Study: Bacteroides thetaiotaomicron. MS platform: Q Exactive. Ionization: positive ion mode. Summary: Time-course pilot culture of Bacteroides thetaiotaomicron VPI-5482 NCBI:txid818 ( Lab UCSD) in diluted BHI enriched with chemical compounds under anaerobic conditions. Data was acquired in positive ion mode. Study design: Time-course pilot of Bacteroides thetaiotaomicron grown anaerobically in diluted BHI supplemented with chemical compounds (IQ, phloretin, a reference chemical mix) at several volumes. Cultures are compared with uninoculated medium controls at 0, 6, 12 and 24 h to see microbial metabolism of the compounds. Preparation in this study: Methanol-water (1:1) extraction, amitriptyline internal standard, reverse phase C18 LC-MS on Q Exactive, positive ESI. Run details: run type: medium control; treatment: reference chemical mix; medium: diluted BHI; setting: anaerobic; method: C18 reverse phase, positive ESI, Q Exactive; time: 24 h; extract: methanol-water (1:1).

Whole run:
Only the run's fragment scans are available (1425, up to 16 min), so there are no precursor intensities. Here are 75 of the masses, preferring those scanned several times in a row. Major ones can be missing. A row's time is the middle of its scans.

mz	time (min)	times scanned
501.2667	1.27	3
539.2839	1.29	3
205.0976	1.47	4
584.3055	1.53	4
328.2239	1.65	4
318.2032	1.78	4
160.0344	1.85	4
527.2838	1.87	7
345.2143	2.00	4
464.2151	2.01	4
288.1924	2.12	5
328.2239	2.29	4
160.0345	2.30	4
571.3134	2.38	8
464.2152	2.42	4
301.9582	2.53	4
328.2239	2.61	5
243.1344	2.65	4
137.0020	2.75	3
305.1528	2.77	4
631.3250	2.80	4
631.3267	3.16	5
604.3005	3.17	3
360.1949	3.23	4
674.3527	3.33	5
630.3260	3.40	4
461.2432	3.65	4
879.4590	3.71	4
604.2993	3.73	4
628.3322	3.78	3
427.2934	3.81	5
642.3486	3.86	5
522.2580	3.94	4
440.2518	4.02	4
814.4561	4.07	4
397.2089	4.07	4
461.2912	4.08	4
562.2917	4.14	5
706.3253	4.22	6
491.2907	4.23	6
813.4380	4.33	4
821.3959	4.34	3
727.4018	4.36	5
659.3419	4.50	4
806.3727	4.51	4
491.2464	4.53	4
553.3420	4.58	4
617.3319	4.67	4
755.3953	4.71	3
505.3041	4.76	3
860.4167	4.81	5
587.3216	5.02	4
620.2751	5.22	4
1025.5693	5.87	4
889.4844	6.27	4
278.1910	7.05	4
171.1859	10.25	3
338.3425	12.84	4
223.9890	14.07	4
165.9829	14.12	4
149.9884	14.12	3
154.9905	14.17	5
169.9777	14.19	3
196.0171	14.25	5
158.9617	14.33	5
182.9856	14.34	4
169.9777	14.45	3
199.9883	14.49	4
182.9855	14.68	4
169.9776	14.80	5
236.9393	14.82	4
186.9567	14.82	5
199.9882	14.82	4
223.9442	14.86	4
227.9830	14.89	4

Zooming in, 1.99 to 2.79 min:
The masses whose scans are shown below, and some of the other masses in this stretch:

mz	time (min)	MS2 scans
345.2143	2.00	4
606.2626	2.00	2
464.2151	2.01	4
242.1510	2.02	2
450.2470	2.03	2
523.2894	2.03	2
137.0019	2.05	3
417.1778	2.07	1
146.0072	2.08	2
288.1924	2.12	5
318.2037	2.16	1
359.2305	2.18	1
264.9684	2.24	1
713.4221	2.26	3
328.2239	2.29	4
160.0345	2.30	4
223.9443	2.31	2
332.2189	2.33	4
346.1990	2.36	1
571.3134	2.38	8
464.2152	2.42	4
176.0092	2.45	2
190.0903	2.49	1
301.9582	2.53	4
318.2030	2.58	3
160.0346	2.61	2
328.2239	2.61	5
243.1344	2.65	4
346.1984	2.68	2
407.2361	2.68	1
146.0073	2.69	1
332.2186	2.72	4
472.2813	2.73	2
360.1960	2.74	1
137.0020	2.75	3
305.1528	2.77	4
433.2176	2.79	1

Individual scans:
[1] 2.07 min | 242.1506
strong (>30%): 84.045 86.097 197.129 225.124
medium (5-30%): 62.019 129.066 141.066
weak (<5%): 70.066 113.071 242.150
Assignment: [M+H]+ of C11H19N3O3; a weak lead is CC(C)CC1NC(=O)C(CCC(N)=O)NC1=O or something close to it. (p = 0.64). Class: Carboxylic acids and derivatives.
Peak assignments:
84.045 C4H6NO+
86.097 C5H12N+
129.066 C5H9N2O2+
141.066 C6H9N2O2+
197.129 C10H17N2O2+ (CH3NO lost)
225.124 C11H17N2O3+ (NH3 lost)
242.150 C11H20N3O3+ precursor

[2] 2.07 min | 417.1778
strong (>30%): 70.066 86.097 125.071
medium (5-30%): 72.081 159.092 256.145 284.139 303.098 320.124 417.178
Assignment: [M+H]+ of C20H24N4O6; probably O=C(O)CC(NC(=O)C(Cc1c[nH]c2ccccc12)NC(=O)C1CCCN1)C(=O)O or a near isomer. (p = 0.73).
Peak assignments:
70.066 C4H8N+
72.081 C4H10N+
86.097 C5H12N+
125.071 C6H9N2O+
159.092 C10H11N2+
256.145 C15H18N3O+
284.139 C16H18N3O2+
303.098 C15H15N2O5+
320.124 C15H18N3O5+ (C5H7NO lost)
417.178 C20H25N4O6+ precursor

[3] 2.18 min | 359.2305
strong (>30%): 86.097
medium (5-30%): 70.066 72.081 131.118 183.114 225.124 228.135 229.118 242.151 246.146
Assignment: [M+H]+ of C16H30N4O5; a weak lead is Leu-Gln-Val, CC(C)CC(N)C(=O)NC(CCC(N)=O)C(=O)NC(C(=O)O)C(C)C or something close to it. (p = 0.52).
Structure candidates for C16H30N4O5 [M+H]+, most likely first:
Leu-Gln-Val, CC(C)CC(N)C(=O)NC(CCC(N)=O)C(=O)NC(C(=O)O)C(C)C (0.07)
Val-Gln-Ile, CCC(C)C(NC(=O)C(CCC(N)=O)NC(=O)C(N)C(C)C)C(=O)O (0.05)
Val-Gln-Leu, CC(C)CC(NC(=O)C(CCC(N)=O)NC(=O)C(N)C(C)C)C(=O)O (0.04)
other (0.84)
Peak assignments:
70.066 C4H8N+
72.081 C4H10N+
86.097 C5H12N+
131.118 C6H15N2O+
183.114 C9H15N2O2+
225.124 C11H17N2O3+
228.135 C10H18N3O3+
242.151 C11H20N3O3+
246.146 C10H20N3O4+

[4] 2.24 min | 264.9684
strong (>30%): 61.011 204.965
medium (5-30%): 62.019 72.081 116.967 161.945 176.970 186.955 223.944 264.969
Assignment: Likely inorganic or metal-containing ion. (p = 0.80)

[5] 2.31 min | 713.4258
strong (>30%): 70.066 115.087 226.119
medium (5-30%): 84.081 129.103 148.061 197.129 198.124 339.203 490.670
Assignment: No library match. No formula scored well. Small ions: 148.061 C5H10NO4+, 129.103 C6H13N2O+, 115.087 C5H11N2O+, 84.081 C5H10N+, 70.066 C4H8N+. Possible markers: 84.081 (lysine or pipecolate immonium), 70.066 (proline immonium).

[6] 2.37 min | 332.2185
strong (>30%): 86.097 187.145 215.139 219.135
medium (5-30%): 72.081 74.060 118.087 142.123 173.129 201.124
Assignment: [M+H]+ of C15H29N3O5; a weak lead is Ile-Thr-Val, CCC(C)C(N)C(=O)NC(C(=O)NC(C(=O)O)C(C)C)C(C)O or something close to it. (p = 0.52). Class: Polypeptides.
Structure candidates for C15H29N3O5 [M+H]+, most likely first:
Ile-Thr-Val, CCC(C)C(N)C(=O)NC(C(=O)NC(C(=O)O)C(C)C)C(C)O (0.41)
Leu-Thr-Val, CC(C)CC(N)C(=O)NC(C(=O)NC(C(=O)O)C(C)C)C(C)O (0.07)
other (0.52)
Peak assignments:
72.081 C4H10N+
74.060 C3H8NO+
86.097 C5H12N+
118.087 C5H12NO2+
142.123 C8H16NO+
173.129 C8H17N2O2+
187.145 C9H19N2O2+
201.124 C9H17N2O3+
215.139 C10H19N2O3+
219.135 C9H19N2O4+

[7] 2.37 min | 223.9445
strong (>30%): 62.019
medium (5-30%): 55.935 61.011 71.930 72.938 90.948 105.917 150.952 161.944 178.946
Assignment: Likely inorganic or metal-containing ion. (p = 0.80)

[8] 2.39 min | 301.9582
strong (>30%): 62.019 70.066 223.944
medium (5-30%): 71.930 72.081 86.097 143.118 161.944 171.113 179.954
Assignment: Likely inorganic or metal-containing ion. (p = 0.80)

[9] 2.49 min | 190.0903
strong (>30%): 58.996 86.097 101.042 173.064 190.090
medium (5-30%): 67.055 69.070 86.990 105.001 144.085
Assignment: [M+H]+ of C8H15NO2S; best candidate, uncertain: 2-(2-methylpropyl)-1,3-thiazolidine-4-carboxylic acid, CC(C)CC1NC(C(=O)O)CS1. (p = 0.66).
Structure candidates for C8H15NO2S [M+H]+, most likely first:
2-(2-methylpropyl)-1,3-thiazolidine-4-carboxylic acid, CC(C)CC1NC(C(=O)O)CS1 (0.66)
2-butan-2-yl-1,3-thiazolidine-4-carboxylic acid, CCC(C)C1NC(C(=O)O)CS1 (0.05)
other (0.29)
Peak assignments:
58.996 C2H3S+
67.055 C5H7+
69.070 C5H9+
86.097 C5H12N+
86.990 C3H3OS+
101.042 C5H9S+ (C3H7NO2 lost)
105.001 C3H5O2S+ (C5H11N lost)
144.085 C7H14NS+ (CH2O2 lost)
173.064 C8H13O2S+ (NH3 lost)
190.090 C8H16NO2S+ precursor

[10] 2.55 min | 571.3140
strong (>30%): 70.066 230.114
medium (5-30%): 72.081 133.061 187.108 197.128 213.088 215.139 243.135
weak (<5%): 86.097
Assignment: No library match. Formula candidates: C30H43N4O7+ 0.13. Small ions: 72.081 C4H10N+, 70.066 C4H8N+. Possible markers: 70.066 (proline immonium).

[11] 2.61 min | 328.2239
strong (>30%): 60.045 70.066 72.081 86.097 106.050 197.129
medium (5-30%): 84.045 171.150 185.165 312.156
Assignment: Tentative composition C16H30N3O4+. (p = 0.53).
Peak assignments:
60.045 C2H6NO+
70.066 C4H8N+
72.081 C4H10N+
84.045 C4H6NO+
86.097 C5H12N+
106.050 C3H8NO3+
171.150 C9H19N2O+
185.165 C10H21N2O+
197.129 C10H17N2O2+

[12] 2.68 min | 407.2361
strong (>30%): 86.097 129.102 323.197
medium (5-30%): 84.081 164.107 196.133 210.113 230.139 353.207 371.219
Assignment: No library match. No formula scored well. Small ions: 164.107 C10H14NO+, 129.102 C6H13N2O+, 86.097 C5H12N+, 84.081 C5H10N+. Possible markers: 86.097 (leucine or isoleucine immonium), 84.081 (lysine or pipecolate immonium).

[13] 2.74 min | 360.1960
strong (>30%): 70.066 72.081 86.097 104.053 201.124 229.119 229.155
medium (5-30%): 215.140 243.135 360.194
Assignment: Likely formula C16H29N3O4S ([M+H]+, ion C16H30N3O4S+). This scan alone may not settle the call. (p = 0.84).
Structure candidates for C16H29N3O4S [M+H]+, most likely first:
Met-Pro-Leu, CSCCC(N)C(=O)N1CCCC1C(=O)NC(CC(C)C)C(=O)O (0.16)
Met-Pro-Ile, CCC(C)C(NC(=O)C1CCCN1C(=O)C(N)CCSC)C(=O)O (0.13)
other (0.71)
Peak assignments:
70.066 C4H8N+
72.081 C4H10N+
86.097 C5H12N+
104.053 C4H10NS+
201.124 C9H17N2O3+
215.140 C10H19N2O3+
229.119 C10H17N2O4+
229.155 C11H21N2O3+
243.135 C11H19N2O4+
360.194 C16H30N3O4S+ precursor

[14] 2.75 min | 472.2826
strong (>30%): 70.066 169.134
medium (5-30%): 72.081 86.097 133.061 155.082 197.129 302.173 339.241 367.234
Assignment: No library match. Formula candidates: C26H38N3O5+ 0.10. Small ions: 169.134 C9H17N2O+, 155.082 C7H11N2O2+, 86.097 C5H12N+, 72.081 C4H10N+, 70.066 C4H8N+. Possible markers: 86.097 (leucine or isoleucine immonium), 70.066 (proline immonium).

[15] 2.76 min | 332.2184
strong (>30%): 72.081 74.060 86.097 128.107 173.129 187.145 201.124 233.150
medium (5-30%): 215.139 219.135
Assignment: Likely formula C15H29N3O5 ([M+H]+, ion C15H30N3O5+). (p = 1.00). Class: Polypeptides.
Structure candidates for C15H29N3O5 [M+H]+, most likely first:
Leu-Thr-Val, CC(C)CC(N)C(=O)NC(C(=O)NC(C(=O)O)C(C)C)C(C)O (0.07)
Val-Thr-Leu, CC(C)CC(NC(=O)C(NC(=O)C(N)C(C)C)C(C)O)C(=O)O (0.07)
other (0.86)
Peak assignments:
72.081 C4H10N+
74.060 C3H8NO+
86.097 C5H12N+
128.107 C7H14NO+
173.129 C8H17N2O2+
187.145 C9H19N2O2+
201.124 C9H17N2O3+
215.139 C10H19N2O3+
219.135 C9H19N2O4+
233.150 C10H21N2O4+ (C5H9NO lost)

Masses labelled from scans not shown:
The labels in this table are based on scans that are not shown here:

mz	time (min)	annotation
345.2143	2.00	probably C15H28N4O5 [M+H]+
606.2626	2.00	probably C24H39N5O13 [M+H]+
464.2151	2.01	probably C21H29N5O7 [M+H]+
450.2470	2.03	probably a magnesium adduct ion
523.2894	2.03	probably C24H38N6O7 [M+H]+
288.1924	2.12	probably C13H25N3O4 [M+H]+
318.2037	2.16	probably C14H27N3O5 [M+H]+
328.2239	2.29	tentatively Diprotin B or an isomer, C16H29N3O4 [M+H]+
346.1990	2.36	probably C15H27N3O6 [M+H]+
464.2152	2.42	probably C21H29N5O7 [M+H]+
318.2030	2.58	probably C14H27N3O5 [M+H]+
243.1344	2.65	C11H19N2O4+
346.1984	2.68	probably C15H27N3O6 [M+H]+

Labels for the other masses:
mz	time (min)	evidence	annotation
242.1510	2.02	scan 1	tentatively CC(C)CC1NC(=O)C(CCC(N)=O)NC1=O or an isomer, C11H19N3O3 [M+H]+
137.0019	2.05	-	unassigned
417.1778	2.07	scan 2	likely O=C(O)CC(NC(=O)C(Cc1c[nH]c2ccccc12)NC(=O)C1CCCN1)C(=O)O or an isomer, C20H24N4O6 [M+H]+
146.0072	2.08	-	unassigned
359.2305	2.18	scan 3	tentatively Leu-Gln-Val or an isomer, C16H30N4O5 [M+H]+
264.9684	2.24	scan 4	probably an inorganic or metal-containing ion
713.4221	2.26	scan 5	unassigned
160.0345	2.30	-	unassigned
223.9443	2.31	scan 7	probably an inorganic or metal-containing ion
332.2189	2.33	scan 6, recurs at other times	tentatively Ile-Thr-Val or an isomer, C15H29N3O5 [M+H]+ (perhaps background, or a peak's tail)
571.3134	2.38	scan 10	unassigned
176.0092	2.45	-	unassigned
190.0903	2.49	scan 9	tentatively 2-(2-methylpropyl)-1,3-thiazolidine-4-carboxylic acid, C8H15NO2S [M+H]+
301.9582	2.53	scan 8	probably an inorganic or metal-containing ion
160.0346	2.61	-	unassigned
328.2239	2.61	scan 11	tentatively C16H30N3O4+
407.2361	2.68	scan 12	unassigned
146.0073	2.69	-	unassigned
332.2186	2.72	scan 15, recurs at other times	probably C15H29N3O5 [M+H]+ (perhaps background, or a peak's tail)
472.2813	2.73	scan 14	unassigned
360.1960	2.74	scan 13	probably C16H29N3O4S [M+H]+
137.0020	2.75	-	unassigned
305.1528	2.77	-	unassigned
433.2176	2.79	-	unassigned